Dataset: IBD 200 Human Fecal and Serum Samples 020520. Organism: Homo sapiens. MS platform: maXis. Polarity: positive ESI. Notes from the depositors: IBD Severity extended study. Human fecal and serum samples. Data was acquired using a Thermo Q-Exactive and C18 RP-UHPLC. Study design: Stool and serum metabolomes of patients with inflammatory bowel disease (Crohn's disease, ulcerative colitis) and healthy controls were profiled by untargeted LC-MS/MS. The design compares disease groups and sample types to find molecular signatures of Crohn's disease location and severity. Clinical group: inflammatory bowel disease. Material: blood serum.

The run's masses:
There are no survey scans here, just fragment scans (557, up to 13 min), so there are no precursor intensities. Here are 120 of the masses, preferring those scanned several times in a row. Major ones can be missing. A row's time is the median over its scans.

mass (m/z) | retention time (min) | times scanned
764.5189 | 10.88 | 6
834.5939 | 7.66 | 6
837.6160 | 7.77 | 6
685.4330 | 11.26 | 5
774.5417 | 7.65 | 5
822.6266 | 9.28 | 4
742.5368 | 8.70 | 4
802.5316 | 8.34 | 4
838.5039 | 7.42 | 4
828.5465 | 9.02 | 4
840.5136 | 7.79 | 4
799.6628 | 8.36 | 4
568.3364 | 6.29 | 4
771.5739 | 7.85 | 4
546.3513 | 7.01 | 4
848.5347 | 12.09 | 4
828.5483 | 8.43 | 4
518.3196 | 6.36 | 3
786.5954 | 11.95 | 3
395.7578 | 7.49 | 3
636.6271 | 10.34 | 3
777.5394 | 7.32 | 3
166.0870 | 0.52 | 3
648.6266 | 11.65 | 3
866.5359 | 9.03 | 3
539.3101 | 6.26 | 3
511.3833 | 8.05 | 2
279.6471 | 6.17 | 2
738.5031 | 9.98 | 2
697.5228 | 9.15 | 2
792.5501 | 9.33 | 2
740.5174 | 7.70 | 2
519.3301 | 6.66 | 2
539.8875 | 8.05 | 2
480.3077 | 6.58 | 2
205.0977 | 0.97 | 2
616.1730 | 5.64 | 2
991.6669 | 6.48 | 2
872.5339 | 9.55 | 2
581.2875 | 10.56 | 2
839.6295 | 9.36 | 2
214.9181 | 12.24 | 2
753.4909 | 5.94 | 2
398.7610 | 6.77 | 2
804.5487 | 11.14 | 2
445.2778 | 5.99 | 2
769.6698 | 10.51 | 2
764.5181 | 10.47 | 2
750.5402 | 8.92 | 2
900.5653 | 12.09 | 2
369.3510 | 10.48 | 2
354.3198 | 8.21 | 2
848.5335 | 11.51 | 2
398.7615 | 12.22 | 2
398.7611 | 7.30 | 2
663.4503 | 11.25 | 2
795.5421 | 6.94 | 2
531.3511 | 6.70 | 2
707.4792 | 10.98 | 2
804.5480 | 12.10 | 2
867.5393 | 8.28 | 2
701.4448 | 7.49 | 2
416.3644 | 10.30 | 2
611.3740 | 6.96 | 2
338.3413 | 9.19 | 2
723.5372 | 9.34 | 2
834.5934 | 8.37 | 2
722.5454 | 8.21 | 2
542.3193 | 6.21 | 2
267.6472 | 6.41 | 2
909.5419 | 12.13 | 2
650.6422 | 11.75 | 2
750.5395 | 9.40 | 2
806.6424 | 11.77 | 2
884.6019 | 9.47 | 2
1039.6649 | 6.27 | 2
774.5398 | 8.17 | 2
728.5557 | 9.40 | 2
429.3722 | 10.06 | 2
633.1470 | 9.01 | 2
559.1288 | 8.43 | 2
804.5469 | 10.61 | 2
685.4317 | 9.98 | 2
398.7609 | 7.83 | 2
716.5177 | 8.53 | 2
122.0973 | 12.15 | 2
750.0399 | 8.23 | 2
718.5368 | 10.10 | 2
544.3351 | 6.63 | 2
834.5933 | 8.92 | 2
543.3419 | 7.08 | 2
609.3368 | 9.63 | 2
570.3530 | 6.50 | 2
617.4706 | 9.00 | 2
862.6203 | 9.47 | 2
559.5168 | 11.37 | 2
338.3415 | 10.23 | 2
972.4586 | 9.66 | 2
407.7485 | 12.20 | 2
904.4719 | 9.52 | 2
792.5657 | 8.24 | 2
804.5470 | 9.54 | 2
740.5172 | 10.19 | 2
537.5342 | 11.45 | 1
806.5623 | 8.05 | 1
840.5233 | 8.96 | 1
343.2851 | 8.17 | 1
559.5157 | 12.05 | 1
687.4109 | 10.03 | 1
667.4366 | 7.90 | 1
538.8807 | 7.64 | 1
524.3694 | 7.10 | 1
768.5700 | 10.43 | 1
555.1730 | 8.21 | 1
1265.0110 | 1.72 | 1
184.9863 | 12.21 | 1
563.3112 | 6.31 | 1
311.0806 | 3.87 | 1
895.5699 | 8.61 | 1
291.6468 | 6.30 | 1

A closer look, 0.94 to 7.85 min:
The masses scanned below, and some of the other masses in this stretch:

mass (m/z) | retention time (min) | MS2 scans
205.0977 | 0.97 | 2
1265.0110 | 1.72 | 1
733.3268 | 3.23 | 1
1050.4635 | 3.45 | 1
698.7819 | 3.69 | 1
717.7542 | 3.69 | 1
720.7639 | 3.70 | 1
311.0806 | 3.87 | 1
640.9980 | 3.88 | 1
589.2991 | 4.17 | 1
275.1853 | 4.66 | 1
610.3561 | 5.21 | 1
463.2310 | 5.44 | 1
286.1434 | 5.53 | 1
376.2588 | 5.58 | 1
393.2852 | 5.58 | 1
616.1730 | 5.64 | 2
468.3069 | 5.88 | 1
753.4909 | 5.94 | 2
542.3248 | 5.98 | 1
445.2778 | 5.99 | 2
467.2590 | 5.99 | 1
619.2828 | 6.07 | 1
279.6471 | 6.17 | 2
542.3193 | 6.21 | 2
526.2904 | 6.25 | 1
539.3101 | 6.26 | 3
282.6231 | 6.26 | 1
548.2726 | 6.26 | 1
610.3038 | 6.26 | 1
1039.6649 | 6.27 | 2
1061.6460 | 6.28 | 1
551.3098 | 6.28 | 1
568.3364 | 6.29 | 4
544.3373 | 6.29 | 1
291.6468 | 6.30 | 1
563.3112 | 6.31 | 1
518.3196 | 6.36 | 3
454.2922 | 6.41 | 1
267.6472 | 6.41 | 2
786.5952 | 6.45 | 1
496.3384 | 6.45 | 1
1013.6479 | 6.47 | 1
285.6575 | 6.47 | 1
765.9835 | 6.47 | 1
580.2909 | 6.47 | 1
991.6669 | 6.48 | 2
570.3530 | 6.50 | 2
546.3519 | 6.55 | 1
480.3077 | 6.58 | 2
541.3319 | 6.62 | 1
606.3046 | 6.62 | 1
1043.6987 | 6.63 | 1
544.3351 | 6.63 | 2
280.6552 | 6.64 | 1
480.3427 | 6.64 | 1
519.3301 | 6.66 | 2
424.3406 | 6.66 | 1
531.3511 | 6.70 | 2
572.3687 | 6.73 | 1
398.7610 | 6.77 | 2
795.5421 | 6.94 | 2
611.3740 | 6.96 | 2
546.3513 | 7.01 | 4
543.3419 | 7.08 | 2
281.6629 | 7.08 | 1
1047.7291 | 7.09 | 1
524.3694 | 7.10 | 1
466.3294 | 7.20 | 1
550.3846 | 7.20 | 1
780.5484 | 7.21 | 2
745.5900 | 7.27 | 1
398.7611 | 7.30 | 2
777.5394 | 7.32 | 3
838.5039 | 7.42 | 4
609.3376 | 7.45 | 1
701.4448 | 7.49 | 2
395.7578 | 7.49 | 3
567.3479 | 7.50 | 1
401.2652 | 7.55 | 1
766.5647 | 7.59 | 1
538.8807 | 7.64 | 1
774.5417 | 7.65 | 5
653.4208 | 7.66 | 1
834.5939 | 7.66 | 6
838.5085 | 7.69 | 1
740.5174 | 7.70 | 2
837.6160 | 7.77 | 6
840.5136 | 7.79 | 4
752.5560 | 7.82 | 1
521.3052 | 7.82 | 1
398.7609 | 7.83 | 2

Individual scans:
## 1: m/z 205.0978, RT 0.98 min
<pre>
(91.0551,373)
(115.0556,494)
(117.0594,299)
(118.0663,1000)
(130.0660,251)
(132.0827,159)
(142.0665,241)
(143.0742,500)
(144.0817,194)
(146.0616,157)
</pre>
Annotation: Likely formula C11H12N2O2 ([M+H]+, ion C11H13N2O2+). Class: Indoles and derivatives.
Structure candidates for C11H12N2O2 [M+H]+, most likely first: Tryptophan, NC(Cc1c[nH]c2ccccc12)C(=O)O: 0.16 | not listed: 0.84
Peak formulas, by exact mass: 146.0616 C9H8NO+ loss of C2H5NO | 144.0817 C10H10N+ loss of CH3NO2 | 142.0665 C10H8N+ loss of CH5NO2 | 132.0827 C9H10N+ loss of C2H3NO2 | 130.0660 C9H8N+ loss of C2H5NO2 | 118.0663 C8H8N+ loss of C3H5NO2 | 115.0556 C9H7+ loss of C2H6N2O2 | 91.0551 C7H7+

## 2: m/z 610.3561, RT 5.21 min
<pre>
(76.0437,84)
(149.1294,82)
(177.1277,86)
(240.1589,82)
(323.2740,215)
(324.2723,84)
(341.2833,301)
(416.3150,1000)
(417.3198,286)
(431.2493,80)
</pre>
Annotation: Composition C32H52NO10+; not identified further. Class: Steroids and steroid derivatives.
Peak formulas, by exact mass: 431.2493 C25H35O6+ | 324.2723 C23H34N+ | 323.2740 C24H35+ | 177.1277 C12H17O+

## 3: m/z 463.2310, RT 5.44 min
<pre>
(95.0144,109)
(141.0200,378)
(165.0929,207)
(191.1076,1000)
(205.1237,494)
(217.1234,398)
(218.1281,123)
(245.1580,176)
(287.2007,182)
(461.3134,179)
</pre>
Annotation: Composition C25H35O8+; not identified further.
Peak formulas, by exact mass: 287.2007 C19H27O2+ | 245.1580 C16H21O2+ | 217.1234 C14H17O2+ | 205.1237 C13H17O2+ | 191.1076 C12H15O2+ | 165.0929 C10H13O2+ | 141.0200 C6H5O4+ | 95.0144 C5H3O2+

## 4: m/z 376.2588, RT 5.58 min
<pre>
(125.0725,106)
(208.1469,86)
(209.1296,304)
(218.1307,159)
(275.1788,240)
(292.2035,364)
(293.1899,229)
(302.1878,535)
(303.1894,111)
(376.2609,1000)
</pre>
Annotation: [M+H]+ of C21H33N3O3, probably CC(C)(C)C(=O)Nc1cc(NC(=O)C(C)(C)C)cc(NC(=O)C(C)(C)C)c1. Class: Benzene and substituted derivatives.
Structure candidates for C21H33N3O3 [M+H]+, most likely first: CC(C)(C)C(=O)Nc1cc(NC(=O)C(C)(C)C)cc(NC(=O)C(C)(C)C)c1: 0.70 | not listed: 0.30
Peak formulas, by exact mass: 376.2609 C21H34N3O3+ precursor | 302.1878 C17H24N3O2+ loss of C4H10O | 293.1899 C16H25N2O3+ loss of C5H9N | 292.2035 C16H26N3O2+ from *Nc1cc(NC(=O)C(C)(C)C)cc(NC(=O)C(C)(C)C)c1 | 275.1788 C16H23N2O2+ from *c1cc(NC(=O)C(C)(C)C)cc(NC(=O)C(C)(C)C)c1 | 218.1307 C12H16N3O+ | 209.1296 C11H17N2O2+ | 208.1469 C11H18N3O+ | 125.0725 C6H9N2O+

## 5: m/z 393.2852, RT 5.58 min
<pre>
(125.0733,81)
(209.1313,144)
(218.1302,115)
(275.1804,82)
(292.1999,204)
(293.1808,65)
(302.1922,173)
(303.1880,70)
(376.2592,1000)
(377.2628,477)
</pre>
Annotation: Comes out with scan 4, and the two masses fit one molecule, C21H33N3O3, as [M+H]+ there and [M+NH4]+ here. That would make the ion C21H37N4O3+.

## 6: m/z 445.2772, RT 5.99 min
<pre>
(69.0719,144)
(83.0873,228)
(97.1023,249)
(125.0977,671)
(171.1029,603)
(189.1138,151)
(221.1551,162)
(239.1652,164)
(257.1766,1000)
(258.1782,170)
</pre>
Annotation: Likely formula C23H40O8 ([M+H]+, ion C23H41O8+).
Structure candidates for C23H40O8 [M+H]+, most likely first: CC(C)(COC(=O)CCCCCCCC(=O)O)COC(=O)CCCCCCCC(=O)O (in silico): 0.14 | O=C(O)CCCCCCCC(=O)OCCCCCOC(=O)CCCCCCCC(=O)O (in silico): 0.04 | not listed: 0.82
Peak formulas, by exact mass: 257.1766 C14H25O4+ | 239.1652 C14H23O3+ | 221.1551 C14H21O2+ | 189.1138 C9H17O4+ | 171.1029 C9H15O3+ | 125.0977 C8H13O+ | 97.1023 C7H13+ | 83.0873 C6H11+ | 69.0719 C5H9+

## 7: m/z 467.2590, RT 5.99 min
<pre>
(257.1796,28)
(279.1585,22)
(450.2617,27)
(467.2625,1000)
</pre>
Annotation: Elutes with scan 6, and the two masses fit one molecule, C23H40O8, as [M+H]+ there and [M+Na]+ here. The ion is then C23H40NaO8+.
Peak formulas, by exact mass: 467.2625 C23H40NaO8+ precursor | 279.1585 C14H24NaO4+

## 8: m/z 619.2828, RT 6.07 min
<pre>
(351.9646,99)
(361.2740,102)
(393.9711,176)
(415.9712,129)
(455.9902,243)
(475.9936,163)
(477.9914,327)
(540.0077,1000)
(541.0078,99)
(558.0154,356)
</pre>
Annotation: Composition C27H49NaO12P+; not identified further. This ion alone may not settle the call. Much of the strong signal is not assigned to this ion.

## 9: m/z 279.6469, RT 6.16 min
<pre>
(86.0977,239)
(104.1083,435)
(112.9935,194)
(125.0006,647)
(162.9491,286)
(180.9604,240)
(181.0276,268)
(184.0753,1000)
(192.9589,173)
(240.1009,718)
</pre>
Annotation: No formula scored well. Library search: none.

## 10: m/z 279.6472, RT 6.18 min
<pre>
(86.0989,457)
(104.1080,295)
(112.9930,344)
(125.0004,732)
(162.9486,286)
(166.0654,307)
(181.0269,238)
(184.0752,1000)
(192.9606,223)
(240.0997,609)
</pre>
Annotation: No formula scored well. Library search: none.

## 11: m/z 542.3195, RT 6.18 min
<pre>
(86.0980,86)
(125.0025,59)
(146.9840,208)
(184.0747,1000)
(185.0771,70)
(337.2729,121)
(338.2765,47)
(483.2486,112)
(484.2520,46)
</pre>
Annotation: Ion formula probably C26H50NNaO7P+. Class: Glycerophospholipids.
Peak formulas, by exact mass: 483.2486 C23H41NaO7P+ loss of C3H9N | 337.2729 C19H38NaO3+ | 146.9840 C2H5NaO4P+ | 86.0980 C5H12N+

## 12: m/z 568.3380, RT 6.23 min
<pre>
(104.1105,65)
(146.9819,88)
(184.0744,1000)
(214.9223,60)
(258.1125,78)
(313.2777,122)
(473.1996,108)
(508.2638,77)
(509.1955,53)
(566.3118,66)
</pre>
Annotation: Likely the lipid LPC 22:6 (C30H50NO7P, [M+H]+).
Peak formulas, by exact mass: 313.2777 C19H37O3+

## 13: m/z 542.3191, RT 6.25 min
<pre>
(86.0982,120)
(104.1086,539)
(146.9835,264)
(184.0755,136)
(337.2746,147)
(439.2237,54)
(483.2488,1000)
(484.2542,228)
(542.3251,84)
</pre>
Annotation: Composition C26H50NNaO7P+; not identified further.
Peak formulas, by exact mass: 542.3251 C26H50NNaO7P+ precursor | 483.2488 C23H41NaO7P+ loss of C3H9N | 439.2237 C21H37NaO6P+ | 146.9835 C2H5NaO4P+ | 104.1086 C5H14NO+ | 86.0982 C5H12N+

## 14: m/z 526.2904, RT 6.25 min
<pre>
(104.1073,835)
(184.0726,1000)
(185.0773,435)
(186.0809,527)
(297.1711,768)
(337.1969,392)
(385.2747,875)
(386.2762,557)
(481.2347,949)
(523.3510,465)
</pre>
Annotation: Composition C27H45NO7P+; not identified further. This scan alone may not settle the call.

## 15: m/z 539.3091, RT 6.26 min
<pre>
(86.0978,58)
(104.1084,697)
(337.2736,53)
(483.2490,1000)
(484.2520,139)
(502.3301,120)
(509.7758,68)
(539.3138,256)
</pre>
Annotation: By mass alone: 104.1084 C5H14NO+, 86.0978 C5H12N+. No formula scored well. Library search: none.

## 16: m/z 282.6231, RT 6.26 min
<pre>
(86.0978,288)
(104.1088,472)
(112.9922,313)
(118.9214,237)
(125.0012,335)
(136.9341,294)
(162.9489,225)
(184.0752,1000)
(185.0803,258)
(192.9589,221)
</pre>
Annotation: No formula scored well. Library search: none.

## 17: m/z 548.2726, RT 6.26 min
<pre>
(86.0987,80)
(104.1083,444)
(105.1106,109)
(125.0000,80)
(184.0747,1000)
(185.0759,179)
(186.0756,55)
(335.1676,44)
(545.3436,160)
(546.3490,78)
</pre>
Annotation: Ion formula probably C27H44NNaO7P+. Class: Glycerophospholipids. This scan alone may not settle the call.
Peak formulas, by exact mass: 186.0756 C6H13NNaO4+ | 104.1083 C5H14NO+ | 86.0987 C5H12N+

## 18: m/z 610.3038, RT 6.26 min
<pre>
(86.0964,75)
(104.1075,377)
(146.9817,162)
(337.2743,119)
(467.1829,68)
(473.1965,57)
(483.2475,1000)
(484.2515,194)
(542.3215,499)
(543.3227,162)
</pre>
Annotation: By mass alone: 104.1075 C5H14NO+, 86.0964 C5H12N+. No formula scored well. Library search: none.

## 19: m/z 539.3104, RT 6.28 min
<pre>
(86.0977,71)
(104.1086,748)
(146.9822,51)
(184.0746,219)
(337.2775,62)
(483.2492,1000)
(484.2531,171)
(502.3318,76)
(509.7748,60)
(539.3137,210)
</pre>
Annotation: By mass alone: 104.1086 C5H14NO+, 86.0977 C5H12N+. No formula scored well. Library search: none.

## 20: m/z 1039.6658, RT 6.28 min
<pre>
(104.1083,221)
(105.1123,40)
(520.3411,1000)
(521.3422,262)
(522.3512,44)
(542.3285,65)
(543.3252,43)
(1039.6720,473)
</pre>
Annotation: Ion formula probably C52H101N2O14P2+. This scan alone may not settle the call. Much of the strong signal is not assigned to this ion.

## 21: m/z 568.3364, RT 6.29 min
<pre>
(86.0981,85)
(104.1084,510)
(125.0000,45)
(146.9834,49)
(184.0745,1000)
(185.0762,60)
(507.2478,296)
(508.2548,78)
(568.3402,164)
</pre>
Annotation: Likely the lipid LPC 22:6 (C30H50NO7P, [M+H]+).
Peak formulas, by exact mass: 568.3402 C30H51NO7P+ precursor | 125.0000 C2H6O4P+ | 104.1084 C5H14NO+ | 86.0981 C5H12N+

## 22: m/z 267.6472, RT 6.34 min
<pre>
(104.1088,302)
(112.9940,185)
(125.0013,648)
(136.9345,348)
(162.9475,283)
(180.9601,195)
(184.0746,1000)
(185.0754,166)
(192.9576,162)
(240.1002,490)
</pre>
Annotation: No formula scored well. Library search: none.

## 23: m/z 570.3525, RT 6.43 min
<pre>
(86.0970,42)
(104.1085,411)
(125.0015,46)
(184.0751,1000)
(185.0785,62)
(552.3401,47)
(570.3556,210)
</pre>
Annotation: Lipid: LPC 22:5 (C30H52NO7P, [M+H]+).
Peak formulas, by exact mass: 570.3556 C30H53NO7P+ precursor | 125.0015 C2H6O4P+ | 104.1085 C5H14NO+ | 86.0970 C5H12N+

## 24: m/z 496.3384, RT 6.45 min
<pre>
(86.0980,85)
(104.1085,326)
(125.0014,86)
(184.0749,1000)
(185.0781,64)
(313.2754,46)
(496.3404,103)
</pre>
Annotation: Fragments are those of a lysophosphatidylcholine. Mass fits LPC 16:0, C24H50NO7P, as [M+H]+. The spectrum gives chain length, not branching or attachment site.
Peak formulas, by exact mass: 496.3404 C24H51NO7P+ precursor | 313.2754 C19H37O3+ | 125.0014 C2H6O4P+ | 104.1085 C5H14NO+ | 86.0980 C5H12N+

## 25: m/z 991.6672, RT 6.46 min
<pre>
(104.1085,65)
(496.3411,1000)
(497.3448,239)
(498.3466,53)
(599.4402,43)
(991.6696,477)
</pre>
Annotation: Comes out with scan 24, and together they fit one molecule, C24H50NO7P, as [M+H]+ there and [2M+H]+ here. So this ion is probably C48H101N2O14P2+.
Peak formulas, by exact mass: 991.6696 C48H101N2O14P2+ precursor | 104.1085 C5H14NO+

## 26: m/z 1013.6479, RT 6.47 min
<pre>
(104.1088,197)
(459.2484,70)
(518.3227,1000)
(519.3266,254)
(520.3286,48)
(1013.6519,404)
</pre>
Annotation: Elutes with scan 24, and the two masses fit one molecule, C24H50NO7P, as [M+H]+ there and [2M+Na]+ here. So this ion is probably C48H100N2NaO14P2+.
Peak formulas, by exact mass: 104.1088 C5H14NO+

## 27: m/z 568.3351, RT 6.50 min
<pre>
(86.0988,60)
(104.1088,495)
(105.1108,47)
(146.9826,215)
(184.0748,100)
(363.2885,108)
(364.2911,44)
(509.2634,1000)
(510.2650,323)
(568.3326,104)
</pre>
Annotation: Composition C28H52NNaO7P+; not identified further.

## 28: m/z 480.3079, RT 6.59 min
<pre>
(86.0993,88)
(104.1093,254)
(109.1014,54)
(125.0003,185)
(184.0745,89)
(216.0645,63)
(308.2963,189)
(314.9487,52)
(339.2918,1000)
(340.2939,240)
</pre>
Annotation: Composition C23H47NO7P+; not identified further. Class: Glycerophospholipids.
Peak formulas, by exact mass: 339.2918 C21H39O3+ | 308.2963 C20H38NO+ | 216.0645 C5H15NO6P+ | 125.0003 C2H6O4P+ | 109.1014 C8H13+ | 104.1093 C5H14NO+

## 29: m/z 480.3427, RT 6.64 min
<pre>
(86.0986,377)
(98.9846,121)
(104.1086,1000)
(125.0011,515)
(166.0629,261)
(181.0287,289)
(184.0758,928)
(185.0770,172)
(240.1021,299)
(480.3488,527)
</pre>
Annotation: Composition C24H51NO6P+; not identified further. Class: Glycerophospholipids.
Peak formulas, by exact mass: 480.3488 C24H51NO6P+ precursor | 166.0629 C5H13NO3P+ | 125.0011 C2H6O4P+ | 104.1086 C5H14NO+ | 98.9846 H4O4P+ | 86.0986 C5H12N+

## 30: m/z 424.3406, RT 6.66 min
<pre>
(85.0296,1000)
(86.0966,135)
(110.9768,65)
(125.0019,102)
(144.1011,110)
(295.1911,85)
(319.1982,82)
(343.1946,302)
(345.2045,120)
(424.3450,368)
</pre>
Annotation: Composition C25H46NO4+; not identified further. Class: Fatty Acyls.
Peak formulas, by exact mass: 424.3450 C25H46NO4+ precursor | 295.1911 C17H27O4+ | 86.0966 C5H12N+ | 85.0296 C4H5O2+

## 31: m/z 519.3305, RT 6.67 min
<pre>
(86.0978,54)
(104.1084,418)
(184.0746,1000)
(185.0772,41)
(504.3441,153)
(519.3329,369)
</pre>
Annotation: By mass alone: 104.1084 C5H14NO+, 86.0978 C5H12N+. No formula scored well. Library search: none.

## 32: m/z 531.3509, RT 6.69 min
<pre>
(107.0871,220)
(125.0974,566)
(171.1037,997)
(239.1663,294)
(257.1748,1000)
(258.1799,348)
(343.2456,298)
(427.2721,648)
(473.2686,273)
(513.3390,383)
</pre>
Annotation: Ion formula probably C28H51O9+.
Structure candidates for C28H50O9 [M+H]+, most likely first: CC(C)(CO)COC(=O)CCCCCCCC(=O)OCC(C)(C)COC(=O)CCCCCCCC(=O)O (in silico): 0.10 | not listed: 0.90
Peak formulas, by exact mass: 427.2721 C23H39O7+ | 257.1748 C14H25O4+ | 239.1663 C14H23O3+ | 171.1037 C9H15O3+ | 125.0974 C8H13O+ | 107.0871 C8H11+

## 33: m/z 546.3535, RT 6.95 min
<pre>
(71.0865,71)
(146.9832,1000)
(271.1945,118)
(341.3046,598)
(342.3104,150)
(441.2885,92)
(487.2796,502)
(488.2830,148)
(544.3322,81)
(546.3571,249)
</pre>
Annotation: Likely the lipid LPC 18:0 (C26H54NO7P, [M+Na]+).
Peak formulas, by exact mass: 546.3571 C26H54NNaO7P+ precursor | 487.2796 C23H45NaO7P+ loss of C3H9N | 271.1945 C15H27O4+ | 146.9832 C2H5NaO4P+ | 71.0865 C5H11+

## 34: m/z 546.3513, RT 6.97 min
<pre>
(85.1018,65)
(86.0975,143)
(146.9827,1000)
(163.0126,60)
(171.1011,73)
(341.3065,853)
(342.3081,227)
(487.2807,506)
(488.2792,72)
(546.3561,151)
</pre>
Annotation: Likely the lipid LPC 18:0 (C26H54NO7P, [M+Na]+).
Peak formulas, by exact mass: 546.3561 C26H54NNaO7P+ precursor | 488.2792 C22H44NNaO7P+ loss of C4H10 | 487.2807 C23H45NaO7P+ loss of C3H9N | 341.3065 C21H41O3+ | 171.1011 C7H16NaO3+ | 146.9827 C2H5NaO4P+ | 86.0975 C5H12N+ | 85.1018 C6H13+

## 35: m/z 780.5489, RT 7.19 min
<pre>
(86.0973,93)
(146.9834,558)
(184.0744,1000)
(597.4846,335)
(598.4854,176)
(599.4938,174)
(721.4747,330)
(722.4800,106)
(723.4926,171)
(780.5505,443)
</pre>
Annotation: Composition C42H80NNaO8P+; not identified further.
Peak formulas, by exact mass: 780.5505 C42H80NNaO8P+ precursor | 146.9834 C2H5NaO4P+ | 86.0973 C5H12N+

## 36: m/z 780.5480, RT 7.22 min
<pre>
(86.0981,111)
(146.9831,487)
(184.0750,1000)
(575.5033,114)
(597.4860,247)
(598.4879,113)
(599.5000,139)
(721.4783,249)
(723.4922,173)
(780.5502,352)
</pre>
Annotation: Ion formula probably C42H80NNaO8P+.
Peak formulas, by exact mass: 780.5502 C42H80NNaO8P+ precursor | 721.4783 C39H71NaO8P+ loss of C3H9N | 146.9831 C2H5NaO4P+ | 86.0981 C5H12N+

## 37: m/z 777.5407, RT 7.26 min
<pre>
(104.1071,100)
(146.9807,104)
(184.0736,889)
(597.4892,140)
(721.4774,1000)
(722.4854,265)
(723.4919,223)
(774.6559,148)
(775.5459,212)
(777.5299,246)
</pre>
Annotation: Losses from the precursor: C6H12O6 to 597.4892. By mass alone: 104.1071 C5H14NO+. No formula scored well. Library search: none.

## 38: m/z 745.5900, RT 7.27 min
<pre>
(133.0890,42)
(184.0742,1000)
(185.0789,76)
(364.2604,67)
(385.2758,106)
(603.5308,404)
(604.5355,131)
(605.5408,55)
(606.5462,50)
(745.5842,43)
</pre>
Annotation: Likely formula C41H81N2O7P ([M+H]+, ion C41H82N2O7P+).

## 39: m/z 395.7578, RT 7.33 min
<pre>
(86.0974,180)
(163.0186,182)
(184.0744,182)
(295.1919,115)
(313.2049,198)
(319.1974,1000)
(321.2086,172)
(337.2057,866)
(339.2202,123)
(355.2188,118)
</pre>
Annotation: By mass alone: 86.0974 C5H12N+. No formula scored well. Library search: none.

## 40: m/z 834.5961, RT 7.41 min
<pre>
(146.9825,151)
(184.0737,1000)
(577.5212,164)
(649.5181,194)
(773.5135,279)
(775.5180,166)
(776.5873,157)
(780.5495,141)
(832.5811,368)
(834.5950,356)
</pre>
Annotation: Likely formula C48H84NO8P ([M+H]+, ion C48H85NO8P+). Class: Glycerophospholipids.
Peak formulas, by exact mass: 649.5181 C36H74O7P+

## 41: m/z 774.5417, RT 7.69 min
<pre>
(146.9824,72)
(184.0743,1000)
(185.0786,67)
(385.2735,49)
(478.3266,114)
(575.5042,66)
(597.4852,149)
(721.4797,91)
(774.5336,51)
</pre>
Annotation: Composition C45H77NO7P+; not identified further. Class: Glycerophospholipids.
Peak formulas, by exact mass: 385.2735 C18H42O6P+

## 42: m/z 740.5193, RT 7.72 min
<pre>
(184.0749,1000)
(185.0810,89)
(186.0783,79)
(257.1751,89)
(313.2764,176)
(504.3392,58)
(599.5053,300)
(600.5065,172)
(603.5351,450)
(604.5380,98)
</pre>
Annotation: Composition C41H75NO8P+; not identified further. Class: Glycerophospholipids.
Peak formulas, by exact mass: 600.5065 C38H66NO4+ | 599.5053 C39H67O4+ | 313.2764 C19H37O3+ | 257.1751 C14H25O4+

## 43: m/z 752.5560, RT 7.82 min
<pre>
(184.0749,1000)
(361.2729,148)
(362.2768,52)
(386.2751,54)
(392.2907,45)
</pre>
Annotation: Composition C43H79NO7P+; not identified further. Class: Glycerophospholipids.
Peak formulas, by exact mass: 386.2751 C24H36NO3+

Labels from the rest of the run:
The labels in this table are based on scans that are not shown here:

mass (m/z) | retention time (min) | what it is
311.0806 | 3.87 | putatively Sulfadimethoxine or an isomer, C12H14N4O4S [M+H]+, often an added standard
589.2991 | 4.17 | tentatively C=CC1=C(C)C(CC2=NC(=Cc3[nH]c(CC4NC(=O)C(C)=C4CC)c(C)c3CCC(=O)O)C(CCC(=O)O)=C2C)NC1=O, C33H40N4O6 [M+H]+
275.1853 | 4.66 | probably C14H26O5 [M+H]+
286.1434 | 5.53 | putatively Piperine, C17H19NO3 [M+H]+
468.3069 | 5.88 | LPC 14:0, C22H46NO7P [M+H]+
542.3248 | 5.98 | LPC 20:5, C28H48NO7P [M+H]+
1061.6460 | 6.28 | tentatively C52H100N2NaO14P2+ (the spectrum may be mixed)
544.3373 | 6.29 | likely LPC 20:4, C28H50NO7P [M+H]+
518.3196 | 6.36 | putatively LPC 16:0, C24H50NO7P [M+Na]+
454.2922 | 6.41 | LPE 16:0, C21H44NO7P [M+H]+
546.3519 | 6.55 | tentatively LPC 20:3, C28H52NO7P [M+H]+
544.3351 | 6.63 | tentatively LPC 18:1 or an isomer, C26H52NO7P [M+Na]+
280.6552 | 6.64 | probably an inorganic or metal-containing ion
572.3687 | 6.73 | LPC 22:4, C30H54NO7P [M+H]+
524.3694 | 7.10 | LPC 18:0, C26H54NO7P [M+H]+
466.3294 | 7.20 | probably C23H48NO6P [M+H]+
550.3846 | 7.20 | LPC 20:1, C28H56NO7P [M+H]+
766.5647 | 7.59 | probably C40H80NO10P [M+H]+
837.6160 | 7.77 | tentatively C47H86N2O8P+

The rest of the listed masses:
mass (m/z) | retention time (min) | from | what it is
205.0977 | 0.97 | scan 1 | probably C11H12N2O2 [M+H]+
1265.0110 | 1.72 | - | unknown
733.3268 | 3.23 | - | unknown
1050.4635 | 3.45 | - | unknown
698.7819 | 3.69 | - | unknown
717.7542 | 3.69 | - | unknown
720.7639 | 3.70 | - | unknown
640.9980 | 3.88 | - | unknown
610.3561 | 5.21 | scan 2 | C32H52NO10+
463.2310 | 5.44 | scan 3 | C25H35O8+
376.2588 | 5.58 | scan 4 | likely CC(C)(C)C(=O)Nc1cc(NC(=O)C(C)(C)C)cc(NC(=O)C(C)(C)C)c1, C21H33N3O3 [M+H]+, usually a lab contaminant
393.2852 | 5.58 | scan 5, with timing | probably [M+NH4]+ of the molecule that gives 376.2588 (C21H33N3O3), usually a lab contaminant
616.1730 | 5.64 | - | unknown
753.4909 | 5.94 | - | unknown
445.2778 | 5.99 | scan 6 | probably C23H40O8 [M+H]+
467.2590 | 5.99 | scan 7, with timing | probably [M+Na]+ of the molecule that gives 445.2778 (C23H40O8)
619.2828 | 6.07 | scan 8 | probably C27H49NaO12P+ (the spectrum may be mixed)
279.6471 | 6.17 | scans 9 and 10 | unknown
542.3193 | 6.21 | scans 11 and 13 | tentatively C26H50NNaO7P+
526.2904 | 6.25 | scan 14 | probably C27H45NO7P+
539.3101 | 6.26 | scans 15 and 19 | unknown
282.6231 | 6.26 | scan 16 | unknown
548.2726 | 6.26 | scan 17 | tentatively C27H44NNaO7P+
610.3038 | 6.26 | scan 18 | unknown
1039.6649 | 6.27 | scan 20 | tentatively C52H101N2O14P2+ (the spectrum may be mixed)
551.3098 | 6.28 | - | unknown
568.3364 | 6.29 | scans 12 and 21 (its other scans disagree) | likely LPC 22:6, C30H50NO7P [M+H]+
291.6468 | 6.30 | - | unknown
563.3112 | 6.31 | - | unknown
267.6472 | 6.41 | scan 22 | unknown
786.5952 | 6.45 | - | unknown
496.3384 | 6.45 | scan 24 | LPC 16:0, C24H50NO7P [M+H]+
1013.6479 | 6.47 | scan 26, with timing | probably [2M+Na]+ of the molecule that gives 496.3384 (LPC 16:0)
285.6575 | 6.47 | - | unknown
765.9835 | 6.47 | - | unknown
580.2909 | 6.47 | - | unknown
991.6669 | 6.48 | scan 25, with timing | probably [2M+H]+ of the molecule that gives 496.3384 (LPC 16:0)
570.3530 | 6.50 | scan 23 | LPC 22:5, C30H52NO7P [M+H]+
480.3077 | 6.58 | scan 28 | C23H47NO7P+
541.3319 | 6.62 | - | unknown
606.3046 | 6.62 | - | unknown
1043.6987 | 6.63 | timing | probably [2M+H]+ of the molecule that gives 544.3351 (tentatively LPC 18:1 or an isomer)
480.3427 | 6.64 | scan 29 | C24H51NO6P+
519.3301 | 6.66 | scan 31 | unknown
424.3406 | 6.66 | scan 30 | C25H46NO4+
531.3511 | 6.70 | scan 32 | tentatively C28H51O9+
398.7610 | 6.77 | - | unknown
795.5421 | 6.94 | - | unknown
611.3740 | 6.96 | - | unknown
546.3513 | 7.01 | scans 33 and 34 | likely LPC 18:0, C26H54NO7P [M+Na]+
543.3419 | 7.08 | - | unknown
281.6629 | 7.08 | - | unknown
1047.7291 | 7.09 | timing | probably [2M+H]+ of the molecule that gives 546.3513 (likely LPC 18:0)
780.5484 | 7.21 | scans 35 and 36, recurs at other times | C42H80NNaO8P+ (perhaps background, or a peak's tail)
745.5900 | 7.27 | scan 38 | probably C41H81N2O7P [M+H]+
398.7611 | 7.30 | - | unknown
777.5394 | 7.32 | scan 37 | unknown
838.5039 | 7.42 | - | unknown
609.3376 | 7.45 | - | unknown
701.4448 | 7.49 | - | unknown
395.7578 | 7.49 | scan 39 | unknown
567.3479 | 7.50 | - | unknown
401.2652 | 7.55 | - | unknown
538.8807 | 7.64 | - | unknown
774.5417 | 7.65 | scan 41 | C45H77NO7P+
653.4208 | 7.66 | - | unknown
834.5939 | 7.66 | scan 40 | probably C48H84NO8P [M+H]+
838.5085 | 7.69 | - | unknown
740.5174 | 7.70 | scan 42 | C41H75NO8P+
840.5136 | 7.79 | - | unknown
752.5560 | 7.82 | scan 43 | C43H79NO7P+
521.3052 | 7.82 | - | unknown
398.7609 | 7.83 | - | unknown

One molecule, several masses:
- At 5.58 min, 2 masses probably come from one molecule, likely CC(C)(C)C(=O)Nc1cc(NC(=O)C(C)(C)C)cc(NC(=O)C(C)(C)C)c1 (C21H33N3O3), usually a lab contaminant: 376.2588 [M+H]+ and 393.2852 [M+NH4]+.
- At 5.99 min, 2 masses probably come from one molecule, C23H40O8: 445.2778 [M+H]+ and 467.2590 [M+Na]+.
- At 6.45 min, 3 masses probably come from one molecule, LPC 16:0 (C24H50NO7P): 496.3384 [M+H]+, 991.6669 [2M+H]+ and 1013.6479 [2M+Na]+.
- At 6.63 min, 2 masses probably come from one molecule, tentatively LPC 18:1 or an isomer (C26H52NO7P): 544.3351 [M+Na]+ and 1043.6987 [2M+H]+.
- At 7.01 min, 2 masses probably come from one molecule, likely LPC 18:0 (C26H54NO7P): 546.3513 [M+Na]+ and 1047.7291 [2M+H]+.